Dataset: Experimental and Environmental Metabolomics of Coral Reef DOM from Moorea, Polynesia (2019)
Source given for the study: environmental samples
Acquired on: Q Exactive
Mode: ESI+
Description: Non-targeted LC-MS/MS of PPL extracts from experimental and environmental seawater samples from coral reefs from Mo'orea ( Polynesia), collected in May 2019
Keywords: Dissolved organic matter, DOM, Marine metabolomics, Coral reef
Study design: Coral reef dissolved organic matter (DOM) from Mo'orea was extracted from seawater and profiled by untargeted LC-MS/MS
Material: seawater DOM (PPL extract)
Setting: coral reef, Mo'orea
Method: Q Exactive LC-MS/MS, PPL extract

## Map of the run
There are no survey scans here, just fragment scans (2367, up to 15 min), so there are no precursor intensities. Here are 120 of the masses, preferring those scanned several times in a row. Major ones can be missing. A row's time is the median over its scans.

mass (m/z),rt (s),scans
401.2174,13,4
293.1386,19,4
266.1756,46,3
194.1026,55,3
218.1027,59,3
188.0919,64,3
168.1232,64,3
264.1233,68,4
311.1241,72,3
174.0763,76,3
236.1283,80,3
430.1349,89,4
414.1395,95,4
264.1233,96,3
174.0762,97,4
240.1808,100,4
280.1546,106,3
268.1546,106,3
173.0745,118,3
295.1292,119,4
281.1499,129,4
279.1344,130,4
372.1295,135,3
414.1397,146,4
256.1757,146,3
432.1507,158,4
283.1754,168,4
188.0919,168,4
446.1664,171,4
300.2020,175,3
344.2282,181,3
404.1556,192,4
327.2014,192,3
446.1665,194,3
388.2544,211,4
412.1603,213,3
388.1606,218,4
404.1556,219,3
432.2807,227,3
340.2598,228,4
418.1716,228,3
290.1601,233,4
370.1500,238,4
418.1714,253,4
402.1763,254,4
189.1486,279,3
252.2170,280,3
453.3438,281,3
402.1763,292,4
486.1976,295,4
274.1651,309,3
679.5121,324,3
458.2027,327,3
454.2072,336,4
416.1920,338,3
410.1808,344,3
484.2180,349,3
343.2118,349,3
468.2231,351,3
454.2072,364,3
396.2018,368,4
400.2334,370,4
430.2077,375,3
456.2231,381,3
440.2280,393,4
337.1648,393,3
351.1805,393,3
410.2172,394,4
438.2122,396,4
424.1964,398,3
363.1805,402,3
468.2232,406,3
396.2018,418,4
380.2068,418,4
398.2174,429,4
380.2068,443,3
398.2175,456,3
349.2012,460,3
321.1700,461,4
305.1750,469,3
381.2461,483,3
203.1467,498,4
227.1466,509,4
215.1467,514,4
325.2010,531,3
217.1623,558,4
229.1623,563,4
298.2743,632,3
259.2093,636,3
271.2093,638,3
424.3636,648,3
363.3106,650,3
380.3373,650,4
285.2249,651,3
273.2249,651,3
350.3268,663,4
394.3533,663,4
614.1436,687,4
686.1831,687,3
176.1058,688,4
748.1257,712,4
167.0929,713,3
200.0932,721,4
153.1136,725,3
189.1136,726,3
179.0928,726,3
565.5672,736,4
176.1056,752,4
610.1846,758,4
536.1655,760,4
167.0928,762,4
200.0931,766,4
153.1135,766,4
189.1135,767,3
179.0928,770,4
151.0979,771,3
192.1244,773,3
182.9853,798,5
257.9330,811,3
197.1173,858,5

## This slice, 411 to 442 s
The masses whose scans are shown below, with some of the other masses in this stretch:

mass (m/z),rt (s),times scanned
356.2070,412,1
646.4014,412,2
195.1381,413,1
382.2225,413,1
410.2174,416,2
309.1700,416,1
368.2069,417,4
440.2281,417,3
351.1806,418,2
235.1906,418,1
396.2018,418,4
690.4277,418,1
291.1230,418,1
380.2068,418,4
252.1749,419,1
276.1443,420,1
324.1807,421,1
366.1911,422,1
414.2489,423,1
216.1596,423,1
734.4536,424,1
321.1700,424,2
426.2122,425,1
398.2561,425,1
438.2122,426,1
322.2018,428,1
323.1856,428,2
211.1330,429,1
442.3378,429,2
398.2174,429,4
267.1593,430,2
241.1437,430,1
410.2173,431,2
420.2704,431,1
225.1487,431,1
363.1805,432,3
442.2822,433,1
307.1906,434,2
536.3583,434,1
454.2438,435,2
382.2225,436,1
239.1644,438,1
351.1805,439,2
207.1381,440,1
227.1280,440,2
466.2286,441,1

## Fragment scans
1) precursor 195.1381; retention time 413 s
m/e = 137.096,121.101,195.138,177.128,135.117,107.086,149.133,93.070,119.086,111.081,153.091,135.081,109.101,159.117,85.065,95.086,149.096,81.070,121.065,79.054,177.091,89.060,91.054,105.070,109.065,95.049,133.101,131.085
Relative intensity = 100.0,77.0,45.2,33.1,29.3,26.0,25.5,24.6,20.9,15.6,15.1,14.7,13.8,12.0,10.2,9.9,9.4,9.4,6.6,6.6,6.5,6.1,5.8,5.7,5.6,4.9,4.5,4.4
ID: Ion formula C12H19O2+; adduct and structure open.
Peak assignments: m/z 79.054 C6H7+ loss of C6H12O2; m/z 81.070 C6H9+ loss of C6H10O2; m/z 85.065 C5H9O+ loss of C7H10O; m/z 91.054 C7H7+ loss of C5H12O2; m/z 93.070 C7H9+ loss of C5H10O2; m/z 95.049 C6H7O+ loss of C6H12O; m/z 95.086 C7H11+ loss of C5H8O2; m/z 105.070 C8H9+ loss of C4H10O2; m/z 107.086 C8H11+ loss of C4H8O2; m/z 109.065 C7H9O+ loss of C5H10O; m/z 109.101 C8H13+ loss of C4H6O2; m/z 111.081 C7H11O+ loss of C5H8O; m/z 119.086 C9H11+ loss of C3H8O2; m/z 121.065 C8H9O+ loss of C4H10O; m/z 121.101 C9H13+ loss of C3H6O2; m/z 131.085 C10H11+; m/z 133.101 C10H13+ loss of C2H6O2; m/z 135.081 C9H11O+ loss of C3H8O; m/z 135.117 C10H15+ loss of C2H4O2; m/z 137.096 C9H13O+ loss of C3H6O; m/z 149.096 C10H13O+ loss of C2H6O; m/z 149.133 C11H17+ loss of CH2O2; m/z 153.091 C9H13O2+ loss of C3H6; m/z 159.117 C12H15+ loss of 2 H2O; m/z 177.128 C12H17O+ loss of H2O; m/z 195.138 precursor

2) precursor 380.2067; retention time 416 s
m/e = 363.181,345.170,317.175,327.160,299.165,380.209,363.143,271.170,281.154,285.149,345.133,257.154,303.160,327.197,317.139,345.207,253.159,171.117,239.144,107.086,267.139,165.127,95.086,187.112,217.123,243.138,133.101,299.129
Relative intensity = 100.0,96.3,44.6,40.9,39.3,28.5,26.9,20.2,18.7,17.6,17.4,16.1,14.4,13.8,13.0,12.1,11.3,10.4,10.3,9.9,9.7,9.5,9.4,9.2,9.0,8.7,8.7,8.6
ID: Ion C20H30NO6+, likely [M+NH4]+ of C20H26O6; structure open.
Peak assignments: m/z 95.086 C7H11+; m/z 107.086 C8H11+; m/z 133.101 C10H13+; m/z 165.127 C11H17O+; m/z 171.117 C13H15+; m/z 187.112 C13H15O+ loss of C7H15NO5; m/z 217.123 C14H17O2+ loss of C6H13NO4; m/z 239.144 C17H19O+; m/z 243.138 C16H19O2+ loss of C4H11NO4; m/z 253.159 C18H21O+; m/z 257.154 C17H21O2+ loss of C3H9NO4; m/z 267.139 C18H19O2+; m/z 271.170 C18H23O2+ loss of C2H7NO4; m/z 281.154 C19H21O2+; m/z 285.149 C18H21O3+; m/z 299.129 C18H19O4+; m/z 299.165 C19H23O3+; m/z 303.160 C18H23O4+ loss of C2H7NO2; m/z 317.139 C18H21O5+; m/z 317.175 C19H25O4+ loss of CH5NO2; m/z 327.160 C20H23O4+ loss of 2 H2O + NH3; m/z 345.170 C20H25O5+ loss of H2O + NH3; m/z 363.181 C20H27O6+ loss of NH3; m/z 380.209 precursor

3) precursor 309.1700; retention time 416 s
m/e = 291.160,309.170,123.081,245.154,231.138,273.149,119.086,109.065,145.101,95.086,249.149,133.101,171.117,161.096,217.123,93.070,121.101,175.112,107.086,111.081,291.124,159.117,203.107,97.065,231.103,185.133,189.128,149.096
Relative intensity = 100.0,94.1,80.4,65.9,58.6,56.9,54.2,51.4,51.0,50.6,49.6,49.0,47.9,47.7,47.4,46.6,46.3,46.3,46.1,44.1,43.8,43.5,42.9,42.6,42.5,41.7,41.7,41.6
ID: Ion formula C17H25O5+; adduct and structure open.
Peak assignments: m/z 93.070 C7H9+; m/z 95.086 C7H11+; m/z 97.065 C6H9O+; m/z 107.086 C8H11+; m/z 109.065 C7H9O+; m/z 111.081 C7H11O+ loss of C10H14O4; m/z 119.086 C9H11+ loss of C8H14O5; m/z 121.101 C9H13+ loss of C8H12O5; m/z 123.081 C8H11O+ loss of C9H14O4; m/z 133.101 C10H13+ loss of C7H12O5; m/z 145.101 C11H13+ loss of C6H12O5; m/z 149.096 C10H13O+ loss of C7H12O4; m/z 159.117 C12H15+ loss of C5H10O5; m/z 161.096 C11H13O+ loss of C6H12O4; m/z 171.117 C13H15+ loss of C4H10O5; m/z 175.112 C12H15O+ loss of C5H10O4; m/z 185.133 C14H17+ loss of C3H8O5; m/z 189.128 C13H17O+ loss of C4H8O4; m/z 203.107 C13H15O2+ loss of C4H10O3; m/z 217.123 C14H17O2+ loss of C3H8O3; m/z 231.103 C14H15O3+; m/z 231.138 C15H19O2+ loss of C2H6O3; m/z 245.154 C16H21O2+ loss of CH2O2 + H2O; m/z 249.149 C15H21O3+ loss of C2H4O2; m/z 273.149 C17H21O3+ loss of 2 H2O; m/z 291.160 C17H23O4+ loss of H2O; m/z 309.170 precursor

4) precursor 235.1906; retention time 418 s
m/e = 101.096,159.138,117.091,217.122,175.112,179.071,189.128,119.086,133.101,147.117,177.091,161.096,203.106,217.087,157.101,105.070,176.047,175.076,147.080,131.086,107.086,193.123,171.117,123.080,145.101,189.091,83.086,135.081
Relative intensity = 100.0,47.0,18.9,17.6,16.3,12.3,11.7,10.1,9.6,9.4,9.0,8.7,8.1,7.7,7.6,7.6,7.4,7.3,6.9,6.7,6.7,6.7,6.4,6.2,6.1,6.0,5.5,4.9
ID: Ion C12H27O4+, likely [M+H]+ of C12H26O4; structure open.
Peak assignments: m/z 83.086 C6H11+; m/z 101.096 C6H13O+ loss of C6H14O3; m/z 105.070 C8H9+; m/z 107.086 C8H11+; m/z 117.091 C6H13O2+ loss of C6H14O2; m/z 119.086 C9H11+; m/z 123.080 C8H11O+; m/z 133.101 C10H13+; m/z 147.117 C11H15+; m/z 159.138 C9H19O2+ loss of C3H8O2

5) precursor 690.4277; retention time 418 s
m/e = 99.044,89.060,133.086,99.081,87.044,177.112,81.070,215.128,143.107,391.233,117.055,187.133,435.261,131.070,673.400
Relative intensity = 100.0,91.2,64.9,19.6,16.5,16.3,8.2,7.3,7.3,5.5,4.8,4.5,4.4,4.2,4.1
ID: Ion C31H64NO15+, likely [M+NH4]+ of C31H60O15; structure open.
Candidates for C31H60O15 [M+NH4]+, with the chance of each: 0.19 C#CCOCCOCCOCCOCCOCCOCCOCCOCCOCCOCCOCCOCCOCCOCCO; 0.06 C=CC(=O)OCCOCCOCCOCCOCCOCCOCCOCCOCCOCCOCCOCCOCCOCC; 0.75 none of these
Peak assignments: m/z 81.070 C6H9+; m/z 87.044 C4H7O2+; m/z 89.060 C4H9O2+; m/z 99.044 C5H7O2+; m/z 99.081 C6H11O+; m/z 117.055 C5H9O3+; m/z 131.070 C6H11O3+; m/z 133.086 C6H13O3+; m/z 143.107 C8H15O2+; m/z 177.112 C8H17O4+; m/z 187.133 C10H19O3+; m/z 215.128 C11H19O4+; m/z 673.400 C31H61O15+ loss of NH3

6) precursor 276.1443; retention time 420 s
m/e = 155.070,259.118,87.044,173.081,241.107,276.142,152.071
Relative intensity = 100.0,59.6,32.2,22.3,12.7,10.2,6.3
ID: Ion formula C12H22NO6+; adduct and structure open.
Peak assignments: m/z 87.044 C4H7O2+ loss of C8H15NO4; m/z 155.070 C8H11O3+ loss of C4H11NO3; m/z 173.081 C8H13O4+ loss of C4H9NO2; m/z 241.107 C12H17O5+ loss of H2O + NH3; m/z 259.118 C12H19O6+ loss of NH3; m/z 276.142 precursor

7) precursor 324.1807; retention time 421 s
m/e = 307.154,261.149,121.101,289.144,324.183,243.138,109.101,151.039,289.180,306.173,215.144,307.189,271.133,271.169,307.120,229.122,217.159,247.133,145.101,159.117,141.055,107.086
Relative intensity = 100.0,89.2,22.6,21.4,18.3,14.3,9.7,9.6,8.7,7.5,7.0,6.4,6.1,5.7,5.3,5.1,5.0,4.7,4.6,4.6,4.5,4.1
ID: Ion C17H26NO5+, likely [M+NH4]+ of C17H22O5; structure open.
Peak assignments: m/z 107.086 C8H11+; m/z 109.101 C8H13+; m/z 121.101 C9H13+; m/z 141.055 C7H9O3+ loss of C10H17NO2; m/z 145.101 C11H13+ loss of C6H13NO5; m/z 151.039 C8H7O3+ loss of C9H19NO2; m/z 159.117 C12H15+ loss of C5H11NO5; m/z 215.144 C15H19O+ loss of C2H7NO4; m/z 217.159 C15H21O+ loss of C2H5NO4; m/z 229.122 C15H17O2+; m/z 243.138 C16H19O2+; m/z 247.133 C15H19O3+ loss of C2H7NO2; m/z 261.149 C16H21O3+ loss of CH5NO2; m/z 271.133 C17H19O3+ loss of 2 H2O + NH3; m/z 289.144 C17H21O4+ loss of H2O + NH3; m/z 307.154 C17H23O5+ loss of NH3; m/z 324.183 precursor

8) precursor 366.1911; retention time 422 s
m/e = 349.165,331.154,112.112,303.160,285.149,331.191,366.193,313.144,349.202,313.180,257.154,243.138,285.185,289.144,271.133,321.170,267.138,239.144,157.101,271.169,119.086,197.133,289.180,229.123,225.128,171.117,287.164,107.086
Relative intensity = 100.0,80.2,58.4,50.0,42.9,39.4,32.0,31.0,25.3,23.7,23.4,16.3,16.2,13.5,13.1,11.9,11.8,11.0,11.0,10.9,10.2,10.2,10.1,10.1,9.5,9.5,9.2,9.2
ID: Ion formula C19H28NO6+; adduct and structure open.
Peak assignments: m/z 107.086 C8H11+; m/z 119.086 C9H11+; m/z 157.101 C12H13+; m/z 171.117 C13H15+ loss of C6H13NO6; m/z 197.133 C15H17+ loss of C4H11NO6; m/z 225.128 C16H17O+; m/z 229.123 C15H17O2+ loss of C4H11NO4; m/z 239.144 C17H19O+; m/z 243.138 C16H19O2+ loss of C3H9NO4; m/z 257.154 C17H21O2+ loss of C2H7NO4; m/z 267.138 C18H19O2+; m/z 271.133 C17H19O3+; m/z 271.169 C18H23O2+ loss of CH5NO4; m/z 285.149 C18H21O3+; m/z 287.164 C18H23O3+ loss of CH5NO3; m/z 289.144 C17H21O4+ loss of C2H7NO2; m/z 289.180 C18H25O3+ loss of CH3NO3; m/z 303.160 C18H23O4+ loss of CH5NO2; m/z 313.144 C19H21O4+ loss of 2 H2O + NH3; m/z 321.170 C18H25O5+ loss of CH3NO; m/z 331.154 C19H23O5+ loss of H2O + NH3; m/z 349.165 C19H25O6+ loss of NH3; m/z 366.193 precursor

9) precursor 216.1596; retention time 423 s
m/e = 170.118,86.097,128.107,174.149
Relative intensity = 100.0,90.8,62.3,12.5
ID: Ethyl 3-(N-butylacetamido)propionate, CCCCN(CCC(=O)OCC)C(C)=O; C11H21NO3, [M+H]+. No standard was run. Likely class: Carboxylic acids and derivatives.
Candidates for C11H21NO3 [M+H]+, with the chance of each: 0.96 Ethyl 3-(N-butylacetamido)propionate, CCCCN(CCC(=O)OCC)C(C)=O; 0.04 none of these
Peak assignments: m/z 86.097 C5H12N+ loss of C6H10O3; m/z 128.107 C7H14NO+ from *CN(CCCC)C(C)=O; m/z 170.118 C9H16NO2+ loss of C2H6O; m/z 174.149 C9H20NO2+ loss of C2H2O

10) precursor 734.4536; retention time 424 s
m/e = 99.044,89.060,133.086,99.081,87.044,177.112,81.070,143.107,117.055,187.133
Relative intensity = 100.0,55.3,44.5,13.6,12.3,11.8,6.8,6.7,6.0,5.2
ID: Ion C33H68NO16+, likely [M+NH4]+ of C33H64O16; structure open.
Peak assignments: m/z 81.070 C6H9+; m/z 87.044 C4H7O2+; m/z 89.060 C4H9O2+; m/z 99.044 C5H7O2+; m/z 99.081 C6H11O+; m/z 117.055 C5H9O3+; m/z 133.086 C6H13O3+; m/z 143.107 C8H15O2+; m/z 177.112 C8H17O4+; m/z 187.133 C10H19O3+

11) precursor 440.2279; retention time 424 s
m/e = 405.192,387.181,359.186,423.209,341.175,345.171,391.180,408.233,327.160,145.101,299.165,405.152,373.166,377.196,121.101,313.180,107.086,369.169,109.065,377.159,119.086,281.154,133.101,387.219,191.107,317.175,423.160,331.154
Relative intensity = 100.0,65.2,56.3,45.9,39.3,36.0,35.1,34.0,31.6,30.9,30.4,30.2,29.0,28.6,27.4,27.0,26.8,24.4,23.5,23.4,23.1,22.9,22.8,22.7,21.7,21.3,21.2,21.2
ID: Ion C22H34NO8+, likely [M+NH4]+ of C22H30O8; structure open.
Peak assignments: m/z 107.086 C8H11+; m/z 109.065 C7H9O+; m/z 119.086 C9H11+; m/z 121.101 C9H13+; m/z 133.101 C10H13+; m/z 145.101 C11H13+; m/z 191.107 C12H15O2+; m/z 281.154 C19H21O2+; m/z 299.165 C19H23O3+; m/z 313.180 C20H25O3+; m/z 317.175 C19H25O4+ loss of C3H9NO4; m/z 327.160 C20H23O4+; m/z 331.154 C19H23O5+; m/z 341.175 C21H25O4+; m/z 345.171 C20H25O5+; m/z 359.186 C21H27O5+; m/z 369.169 C22H25O5+; m/z 373.166 C21H25O6+; m/z 377.159 C20H25O7+; m/z 377.196 C21H29O6+ loss of CH5NO2; m/z 387.181 C22H27O6+ loss of 2 H2O + NH3; m/z 405.192 C22H29O7+ loss of H2O + NH3

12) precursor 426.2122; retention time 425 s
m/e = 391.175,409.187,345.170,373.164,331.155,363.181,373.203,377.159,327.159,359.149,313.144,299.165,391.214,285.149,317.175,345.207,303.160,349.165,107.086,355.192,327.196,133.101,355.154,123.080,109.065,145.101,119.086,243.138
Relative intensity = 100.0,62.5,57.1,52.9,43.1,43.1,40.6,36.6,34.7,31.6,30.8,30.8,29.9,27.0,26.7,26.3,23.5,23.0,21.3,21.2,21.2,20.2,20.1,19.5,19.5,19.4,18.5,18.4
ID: Ion C21H32NO8+, likely [M+NH4]+ of C21H28O8; structure open.
Peak assignments: m/z 107.086 C8H11+; m/z 109.065 C7H9O+; m/z 119.086 C9H11+; m/z 123.080 C8H11O+; m/z 133.101 C10H13+; m/z 145.101 C11H13+; m/z 243.138 C16H19O2+ loss of C5H13NO6; m/z 285.149 C18H21O3+; m/z 299.165 C19H23O3+; m/z 303.160 C18H23O4+ loss of C3H9NO4; m/z 313.144 C19H21O4+; m/z 317.175 C19H25O4+ loss of C2H7NO4; m/z 327.159 C20H23O4+; m/z 331.155 C19H23O5+; m/z 345.170 C20H25O5+; m/z 349.165 C19H25O6+ loss of C2H7NO2; m/z 355.154 C21H23O5+; m/z 359.149 C20H23O6+; m/z 363.181 C20H27O6+ loss of CH5NO2; m/z 373.164 C21H25O6+ loss of 2 H2O + NH3; m/z 377.159 C20H25O7+; m/z 391.175 C21H27O7+ loss of H2O + NH3; m/z 409.187 C21H29O8+ loss of NH3

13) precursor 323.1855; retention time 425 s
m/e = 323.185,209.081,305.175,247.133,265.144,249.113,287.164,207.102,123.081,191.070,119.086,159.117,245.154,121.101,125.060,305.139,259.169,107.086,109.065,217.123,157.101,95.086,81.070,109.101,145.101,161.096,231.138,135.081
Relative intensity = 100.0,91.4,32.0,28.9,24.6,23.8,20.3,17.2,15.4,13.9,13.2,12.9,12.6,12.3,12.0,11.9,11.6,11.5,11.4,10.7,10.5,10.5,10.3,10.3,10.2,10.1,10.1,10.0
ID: Ion formula C18H27O5+; adduct and structure open.
Peak assignments: m/z 81.070 C6H9+; m/z 95.086 C7H11+; m/z 107.086 C8H11+; m/z 109.065 C7H9O+; m/z 109.101 C8H13+; m/z 119.086 C9H11+; m/z 121.101 C9H13+; m/z 123.081 C8H11O+; m/z 125.060 C7H9O2+ loss of C11H18O3; m/z 135.081 C9H11O+ loss of C9H16O4; m/z 145.101 C11H13+ loss of C7H14O5; m/z 157.101 C12H13+ loss of C6H14O5; m/z 159.117 C12H15+ loss of C6H12O5; m/z 161.096 C11H13O+ loss of C7H14O4; m/z 191.070 C11H11O3+ loss of C7H16O2; m/z 207.102 C12H15O3+ loss of C6H12O2; m/z 209.081 C11H13O4+ loss of C7H14O; m/z 217.123 C14H17O2+ loss of C4H10O3; m/z 231.138 C15H19O2+ loss of C3H8O3; m/z 245.154 C16H21O2+ loss of C2H6O3; m/z 247.133 C15H19O3+ loss of C3H8O2; m/z 249.113 C14H17O4+ loss of C4H10O; m/z 259.169 C17H23O2+ loss of CH2O2 + H2O; m/z 265.144 C15H21O4+ loss of C3H6O; m/z 287.164 C18H23O3+ loss of 2 H2O; m/z 305.175 C18H25O4+ loss of H2O; m/z 323.185 precursor

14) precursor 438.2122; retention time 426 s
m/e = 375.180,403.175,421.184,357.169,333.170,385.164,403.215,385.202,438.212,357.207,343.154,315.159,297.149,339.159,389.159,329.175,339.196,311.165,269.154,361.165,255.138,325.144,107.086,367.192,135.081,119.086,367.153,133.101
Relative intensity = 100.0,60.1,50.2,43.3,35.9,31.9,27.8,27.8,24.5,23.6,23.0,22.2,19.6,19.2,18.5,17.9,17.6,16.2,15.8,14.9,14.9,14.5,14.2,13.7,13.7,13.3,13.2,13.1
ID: Ion C22H32NO8+, likely [M+NH4]+ of C22H28O8; structure open.
Peak assignments: m/z 107.086 C8H11+; m/z 119.086 C9H11+; m/z 133.101 C10H13+; m/z 135.081 C9H11O+; m/z 255.138 C17H19O2+ loss of C5H13NO6; m/z 269.154 C18H21O2+ loss of C4H11NO6; m/z 297.149 C19H21O3+; m/z 311.165 C20H23O3+; m/z 315.159 C19H23O4+ loss of C3H9NO4; m/z 325.144 C20H21O4+; m/z 329.175 C20H25O4+ loss of C2H7NO4; m/z 333.170 C19H25O5+ loss of C3H7NO3; m/z 339.159 C21H23O4+; m/z 343.154 C20H23O5+; m/z 357.169 C21H25O5+; m/z 361.165 C20H25O6+ loss of C2H7NO2; m/z 367.153 C22H23O5+; m/z 375.180 C21H27O6+ loss of CH5NO2; m/z 385.164 C22H25O6+ loss of 2 H2O + NH3; m/z 389.159 C21H25O7+; m/z 403.175 C22H27O7+ loss of H2O + NH3; m/z 421.184 C22H29O8+ loss of NH3; m/z 438.212 precursor

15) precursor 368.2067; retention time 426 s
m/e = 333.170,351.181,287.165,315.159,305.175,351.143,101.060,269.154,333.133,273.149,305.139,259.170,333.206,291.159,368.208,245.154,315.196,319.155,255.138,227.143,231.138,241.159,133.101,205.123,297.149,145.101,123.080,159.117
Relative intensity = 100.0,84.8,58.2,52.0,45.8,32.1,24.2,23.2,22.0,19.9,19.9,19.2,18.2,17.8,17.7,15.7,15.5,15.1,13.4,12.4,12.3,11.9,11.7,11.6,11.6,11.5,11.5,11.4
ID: Ion C19H30NO6+, likely [M+NH4]+ of C19H26O6; structure open.
Peak assignments: m/z 101.060 C5H9O2+; m/z 123.080 C8H11O+; m/z 133.101 C10H13+; m/z 145.101 C11H13+; m/z 159.117 C12H15+; m/z 205.123 C13H17O2+ loss of C6H13NO4; m/z 227.143 C16H19O+; m/z 231.138 C15H19O2+ loss of C4H11NO4; m/z 241.159 C17H21O+; m/z 245.154 C16H21O2+ loss of C3H9NO4; m/z 255.138 C17H19O2+; m/z 259.170 C17H23O2+ loss of C2H7NO4; m/z 269.154 C18H21O2+; m/z 273.149 C17H21O3+; m/z 287.165 C18H23O3+; m/z 291.159 C17H23O4+ loss of C2H7NO2; m/z 297.149 C19H21O3+; m/z 305.139 C17H21O5+; m/z 305.175 C18H25O4+ loss of CH5NO2; m/z 315.159 C19H23O4+ loss of 2 H2O + NH3; m/z 319.155 C18H23O5+; m/z 333.170 C19H25O5+ loss of H2O + NH3; m/z 351.181 C19H27O6+ loss of NH3; m/z 368.208 precursor

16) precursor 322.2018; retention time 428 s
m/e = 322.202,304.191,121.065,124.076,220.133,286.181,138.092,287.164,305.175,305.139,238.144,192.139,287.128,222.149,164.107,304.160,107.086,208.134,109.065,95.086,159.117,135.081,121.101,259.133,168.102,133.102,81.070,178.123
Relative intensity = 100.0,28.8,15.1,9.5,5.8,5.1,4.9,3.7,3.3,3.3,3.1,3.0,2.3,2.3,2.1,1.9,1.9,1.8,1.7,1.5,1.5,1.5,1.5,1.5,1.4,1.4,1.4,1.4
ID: Ion formula C18H28NO4+; adduct and structure open.
Peak assignments: m/z 81.070 C6H9+; m/z 95.086 C7H11+; m/z 107.086 C8H11+; m/z 109.065 C7H9O+; m/z 121.065 C8H9O+; m/z 121.101 C9H13+; m/z 124.076 C7H10NO+ loss of C11H18O3; m/z 133.102 C10H13+ loss of C8H15NO4; m/z 135.081 C9H11O+ loss of C9H17NO3; m/z 138.092 C8H12NO+ loss of C10H16O3; m/z 159.117 C12H15+ loss of C6H13NO4; m/z 164.107 C10H14NO+ loss of C8H14O3; m/z 168.102 C9H14NO2+ loss of C9H14O2; m/z 178.123 C11H16NO+ loss of C7H12O3; m/z 192.139 C12H18NO+ loss of C6H10O3; m/z 208.134 C12H18NO2+ loss of C6H10O2; m/z 220.133 C13H18NO2+ loss of C5H10O2; m/z 222.149 C13H20NO2+ loss of C5H8O2; m/z 238.144 C13H20NO3+ loss of C5H8O; m/z 259.133 C16H19O3+; m/z 286.181 C18H24NO2+ loss of 2 H2O; m/z 287.164 C18H23O3+ loss of H2O + NH3; m/z 304.191 C18H26NO3+ loss of H2O; m/z 305.175 C18H25O4+ loss of NH3; m/z 322.202 precursor

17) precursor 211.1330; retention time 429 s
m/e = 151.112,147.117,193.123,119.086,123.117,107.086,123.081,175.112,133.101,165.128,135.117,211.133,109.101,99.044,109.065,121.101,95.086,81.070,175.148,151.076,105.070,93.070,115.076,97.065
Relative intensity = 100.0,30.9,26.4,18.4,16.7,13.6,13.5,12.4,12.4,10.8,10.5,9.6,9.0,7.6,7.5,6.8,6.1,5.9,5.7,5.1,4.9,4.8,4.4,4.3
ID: Ion C12H19O3+, likely [M+H]+ of C12H18O3; structure open.
Peak assignments: m/z 81.070 C6H9+ loss of C6H10O3; m/z 93.070 C7H9+ loss of C5H10O3; m/z 95.086 C7H11+ loss of C5H8O3; m/z 97.065 C6H9O+ loss of C6H10O2; m/z 99.044 C5H7O2+ loss of C7H12O; m/z 105.070 C8H9+ loss of C4H10O3; m/z 107.086 C8H11+ loss of C4H8O3; m/z 109.065 C7H9O+ loss of C5H10O2; m/z 109.101 C8H13+ loss of C4H6O3; m/z 115.076 C6H11O2+ loss of C6H8O; m/z 119.086 C9H11+ loss of C3H8O3; m/z 121.101 C9H13+ loss of C3H6O3; m/z 123.081 C8H11O+ loss of C4H8O2; m/z 123.117 C9H15+ loss of C3H4O3; m/z 133.101 C10H13+ loss of C2H6O3; m/z 135.117 C10H15+ loss of C2H4O3; m/z 147.117 C11H15+ loss of CH2O2 + H2O; m/z 151.076 C9H11O2+ loss of C3H8O; m/z 151.112 C10H15O+ loss of C2H4O2; m/z 165.128 C11H17O+ loss of CH2O2; m/z 175.112 C12H15O+ loss of 2 H2O; m/z 193.123 C12H17O2+ loss of H2O; m/z 211.133 precursor

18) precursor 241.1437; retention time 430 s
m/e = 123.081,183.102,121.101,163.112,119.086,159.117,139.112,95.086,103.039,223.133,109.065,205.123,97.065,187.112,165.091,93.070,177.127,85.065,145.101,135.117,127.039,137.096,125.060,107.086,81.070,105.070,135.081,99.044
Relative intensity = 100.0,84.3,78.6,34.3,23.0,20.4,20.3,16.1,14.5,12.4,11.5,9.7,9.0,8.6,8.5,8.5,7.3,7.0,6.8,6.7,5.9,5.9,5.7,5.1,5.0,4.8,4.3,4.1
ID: Ion C13H21O4+, likely [M+H]+ of C13H20O4; structure open.
Peak assignments: m/z 81.070 C6H9+ loss of C7H12O4; m/z 85.065 C5H9O+ loss of C8H12O3; m/z 93.070 C7H9+ loss of C6H12O4; m/z 95.086 C7H11+ loss of C6H10O4; m/z 97.065 C6H9O+ loss of C7H12O3; m/z 99.044 C5H7O2+ loss of C8H14O2; m/z 103.039 C4H7O3+ loss of C9H14O; m/z 105.070 C8H9+ loss of C5H12O4; m/z 107.086 C8H11+ loss of C5H10O4; m/z 109.065 C7H9O+ loss of C6H12O3; m/z 119.086 C9H11+ loss of C4H10O4; m/z 121.101 C9H13+ loss of C4H8O4; m/z 123.081 C8H11O+ loss of C5H10O3; m/z 125.060 C7H9O2+ loss of C6H12O2; m/z 127.039 C6H7O3+ loss of C7H14O; m/z 135.081 C9H11O+ loss of C4H10O3; m/z 135.117 C10H15+ loss of C3H6O4; m/z 137.096 C9H13O+ loss of C4H8O3; m/z 139.112 C9H15O+ loss of C4H6O3; m/z 145.101 C11H13+; m/z 159.117 C12H15+; m/z 163.112 C11H15O+ loss of C2H6O3; m/z 165.091 C10H13O2+ loss of C3H8O2; m/z 177.127 C12H17O+ loss of CH2O2 + H2O; m/z 183.102 C10H15O3+ loss of C3H6O; m/z 187.112 C13H15O+ loss of 3 H2O; m/z 205.123 C13H17O2+ loss of 2 H2O; m/z 223.133 C13H19O3+ loss of H2O

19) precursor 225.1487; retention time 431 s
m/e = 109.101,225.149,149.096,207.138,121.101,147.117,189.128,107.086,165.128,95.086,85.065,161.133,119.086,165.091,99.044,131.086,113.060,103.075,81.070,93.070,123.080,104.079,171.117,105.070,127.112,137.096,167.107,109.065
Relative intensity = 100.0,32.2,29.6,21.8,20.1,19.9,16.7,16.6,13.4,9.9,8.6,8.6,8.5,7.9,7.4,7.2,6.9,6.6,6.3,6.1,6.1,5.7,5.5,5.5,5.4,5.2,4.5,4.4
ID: Ion C13H21O3+, likely [M+H]+ of C13H20O3; structure open.
Peak assignments: m/z 81.070 C6H9+ loss of C7H12O3; m/z 85.065 C5H9O+ loss of C8H12O2; m/z 93.070 C7H9+ loss of C6H12O3; m/z 95.086 C7H11+ loss of C6H10O3; m/z 99.044 C5H7O2+ loss of C8H14O; m/z 103.075 C5H11O2+ loss of C8H10O; m/z 105.070 C8H9+ loss of C5H12O3; m/z 107.086 C8H11+ loss of C5H10O3; m/z 109.065 C7H9O+ loss of C6H12O2; m/z 109.101 C8H13+ loss of C5H8O3; m/z 113.060 C6H9O2+ loss of C7H12O; m/z 119.086 C9H11+ loss of C4H10O3; m/z 121.101 C9H13+ loss of C4H8O3; m/z 123.080 C8H11O+ loss of C5H10O2; m/z 127.112 C8H15O+ loss of C5H6O2; m/z 131.086 C10H11+; m/z 137.096 C9H13O+ loss of C4H8O2; m/z 147.117 C11H15+ loss of C2H6O3; m/z 149.096 C10H13O+ loss of C3H8O2; m/z 161.133 C12H17+ loss of CH2O2 + H2O; m/z 165.091 C10H13O2+ loss of C3H8O; m/z 165.128 C11H17O+ loss of C2H4O2; m/z 167.107 C10H15O2+ loss of C3H6O; m/z 171.117 C13H15+ loss of 3 H2O; m/z 189.128 C13H17O+ loss of 2 H2O; m/z 207.138 C13H19O2+ loss of H2O; m/z 225.149 precursor

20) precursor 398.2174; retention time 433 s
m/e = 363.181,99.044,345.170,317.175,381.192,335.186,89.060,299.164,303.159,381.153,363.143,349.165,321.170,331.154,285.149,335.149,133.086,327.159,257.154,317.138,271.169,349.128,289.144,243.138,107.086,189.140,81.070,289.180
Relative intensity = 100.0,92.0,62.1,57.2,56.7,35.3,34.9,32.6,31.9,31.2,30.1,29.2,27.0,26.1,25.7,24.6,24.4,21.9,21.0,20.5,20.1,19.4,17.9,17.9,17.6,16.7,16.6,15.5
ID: Ion C20H32NO7+, likely [M+NH4]+ of C20H28O7; structure open.
Peak assignments: m/z 81.070 C6H9+; m/z 89.060 C4H9O2+; m/z 99.044 C5H7O2+; m/z 107.086 C8H11+; m/z 133.086 C6H13O3+; m/z 257.154 C17H21O2+; m/z 271.169 C18H23O2+; m/z 285.149 C18H21O3+; m/z 289.144 C17H21O4+; m/z 289.180 C18H25O3+ loss of C2H7NO4; m/z 299.164 C19H23O3+; m/z 303.159 C18H23O4+; m/z 317.138 C18H21O5+; m/z 317.175 C19H25O4+; m/z 321.170 C18H25O5+ loss of C2H7NO2; m/z 327.159 C20H23O4+; m/z 331.154 C19H23O5+; m/z 335.149 C18H23O6+; m/z 335.186 C19H27O5+ loss of CH5NO2; m/z 345.170 C20H25O5+ loss of 2 H2O + NH3; m/z 349.165 C19H25O6+; m/z 363.181 C20H27O6+ loss of H2O + NH3; m/z 381.192 C20H29O7+ loss of NH3

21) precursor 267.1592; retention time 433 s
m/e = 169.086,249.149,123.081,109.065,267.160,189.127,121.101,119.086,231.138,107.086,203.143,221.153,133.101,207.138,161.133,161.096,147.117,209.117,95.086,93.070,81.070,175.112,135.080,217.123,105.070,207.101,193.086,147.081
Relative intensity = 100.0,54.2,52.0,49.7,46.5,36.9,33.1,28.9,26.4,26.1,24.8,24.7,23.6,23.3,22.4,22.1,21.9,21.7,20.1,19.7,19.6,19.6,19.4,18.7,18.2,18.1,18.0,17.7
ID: Ion formula C15H23O4+; adduct and structure open.
Peak assignments: m/z 81.070 C6H9+ loss of C9H14O4; m/z 93.070 C7H9+ loss of C8H14O4; m/z 95.086 C7H11+ loss of C8H12O4; m/z 105.070 C8H9+ loss of C7H14O4; m/z 107.086 C8H11+ loss of C7H12O4; m/z 109.065 C7H9O+ loss of C8H14O3; m/z 119.086 C9H11+ loss of C6H12O4; m/z 121.101 C9H13+ loss of C6H10O4; m/z 123.081 C8H11O+ loss of C7H12O3; m/z 133.101 C10H13+ loss of C5H10O4; m/z 135.080 C9H11O+ loss of C6H12O3; m/z 147.081 C10H11O+ loss of C5H12O3; m/z 147.117 C11H15+ loss of C4H8O4; m/z 161.096 C11H13O+ loss of C4H10O3; m/z 161.133 C12H17+ loss of C3H6O4; m/z 169.086 C9H13O3+ loss of C6H10O; m/z 175.112 C12H15O+ loss of C3H8O3; m/z 189.127 C13H17O+ loss of C2H6O3; m/z 193.086 C11H13O3+ loss of C4H10O; m/z 203.143 C14H19O+ loss of CH2O2 + H2O; m/z 207.101 C12H15O3+ loss of C3H8O; m/z 207.138 C13H19O2+ loss of C2H4O2; m/z 209.117 C12H17O3+ loss of C3H6O; m/z 217.123 C14H17O2+; m/z 221.153 C14H21O2+ loss of CH2O2; m/z 231.138 C15H19O2+ loss of 2 H2O; m/z 249.149 C15H21O3+ loss of H2O; m/z 267.160 precursor

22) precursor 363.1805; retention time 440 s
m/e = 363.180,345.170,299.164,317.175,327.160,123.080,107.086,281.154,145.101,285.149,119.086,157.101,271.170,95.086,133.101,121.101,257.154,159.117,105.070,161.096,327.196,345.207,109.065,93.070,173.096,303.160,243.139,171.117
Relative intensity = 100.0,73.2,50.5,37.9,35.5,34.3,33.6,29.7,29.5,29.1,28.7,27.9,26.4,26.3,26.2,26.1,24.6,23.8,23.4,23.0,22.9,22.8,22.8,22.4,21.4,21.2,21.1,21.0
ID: Elutes with scan 20, and together they fit one molecule, C20H28O7, as [M+NH4]+ there and [M+H-H2O]+ here. That would make the ion C20H27O6+.
Peak assignments: m/z 93.070 C7H9+; m/z 95.086 C7H11+; m/z 105.070 C8H9+; m/z 107.086 C8H11+; m/z 109.065 C7H9O+; m/z 119.086 C9H11+; m/z 121.101 C9H13+; m/z 123.080 C8H11O+; m/z 133.101 C10H13+; m/z 145.101 C11H13+; m/z 157.101 C12H13+; m/z 159.117 C12H15+; m/z 161.096 C11H13O+; m/z 171.117 C13H15+ loss of C7H12O6; m/z 173.096 C12H13O+ loss of C8H14O5; m/z 243.139 C16H19O2+ loss of C4H8O4; m/z 257.154 C17H21O2+ loss of C3H6O4; m/z 271.170 C18H23O2+ loss of C2H4O4; m/z 281.154 C19H21O2+; m/z 285.149 C18H21O3+ loss of C2H6O3; m/z 299.164 C19H23O3+ loss of CH2O2 + H2O; m/z 303.160 C18H23O4+ loss of C2H4O2; m/z 317.175 C19H25O4+ loss of CH2O2; m/z 327.160 C20H23O4+ loss of 2 H2O; m/z 345.170 C20H25O5+ loss of H2O; m/z 363.180 precursor

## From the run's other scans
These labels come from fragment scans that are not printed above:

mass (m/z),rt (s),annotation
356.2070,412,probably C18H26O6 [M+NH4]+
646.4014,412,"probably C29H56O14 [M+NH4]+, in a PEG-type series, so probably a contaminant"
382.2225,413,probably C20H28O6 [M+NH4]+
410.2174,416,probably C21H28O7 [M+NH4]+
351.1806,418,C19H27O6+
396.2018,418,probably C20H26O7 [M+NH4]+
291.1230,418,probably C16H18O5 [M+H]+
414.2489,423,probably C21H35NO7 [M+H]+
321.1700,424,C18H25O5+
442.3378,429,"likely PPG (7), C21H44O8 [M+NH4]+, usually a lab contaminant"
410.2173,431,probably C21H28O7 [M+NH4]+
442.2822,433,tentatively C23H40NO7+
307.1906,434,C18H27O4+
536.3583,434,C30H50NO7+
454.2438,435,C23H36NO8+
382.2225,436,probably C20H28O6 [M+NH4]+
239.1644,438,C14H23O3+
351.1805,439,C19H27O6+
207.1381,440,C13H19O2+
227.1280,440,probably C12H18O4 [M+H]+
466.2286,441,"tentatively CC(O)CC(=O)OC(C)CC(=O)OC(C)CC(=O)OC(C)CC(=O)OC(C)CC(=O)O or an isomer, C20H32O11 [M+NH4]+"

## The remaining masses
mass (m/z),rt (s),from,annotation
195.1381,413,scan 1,C12H19O2+
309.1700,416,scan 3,C17H25O5+
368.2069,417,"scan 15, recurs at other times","probably C19H26O6 [M+NH4]+ (perhaps background, or a peak's tail)"
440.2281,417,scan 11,probably C22H30O8 [M+NH4]+
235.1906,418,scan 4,probably C12H26O4 [M+H]+
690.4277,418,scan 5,"probably C31H60O15 [M+NH4]+, in a PEG-type series, so probably a contaminant"
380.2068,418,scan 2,probably C20H26O6 [M+NH4]+
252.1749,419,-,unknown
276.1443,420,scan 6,C12H22NO6+
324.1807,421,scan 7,probably C17H22O5 [M+NH4]+
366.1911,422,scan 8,C19H28NO6+
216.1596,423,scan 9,"Ethyl 3-(N-butylacetamido)propionate, C11H21NO3 [M+H]+"
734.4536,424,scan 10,"probably C33H64O16 [M+NH4]+, in a PEG-type series, so probably a contaminant"
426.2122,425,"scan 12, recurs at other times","probably C21H28O8 [M+NH4]+ (perhaps background, or a peak's tail)"
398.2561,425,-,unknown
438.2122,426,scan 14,probably C22H28O8 [M+NH4]+
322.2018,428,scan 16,C18H28NO4+
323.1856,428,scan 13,C18H27O5+
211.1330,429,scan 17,probably C12H18O3 [M+H]+
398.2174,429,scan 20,probably C20H28O7 [M+NH4]+
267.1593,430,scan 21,C15H23O4+
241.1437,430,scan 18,probably C13H20O4 [M+H]+
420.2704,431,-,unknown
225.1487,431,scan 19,probably C13H20O3 [M+H]+
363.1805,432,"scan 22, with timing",probably [M+H-H2O]+ of the molecule that gives 398.2174 (C20H28O7)

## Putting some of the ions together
- At 429 s, 2 masses probably come from one molecule, C20H28O7: 398.2174 [M+NH4]+ and 363.1805 [M+H-H2O]+.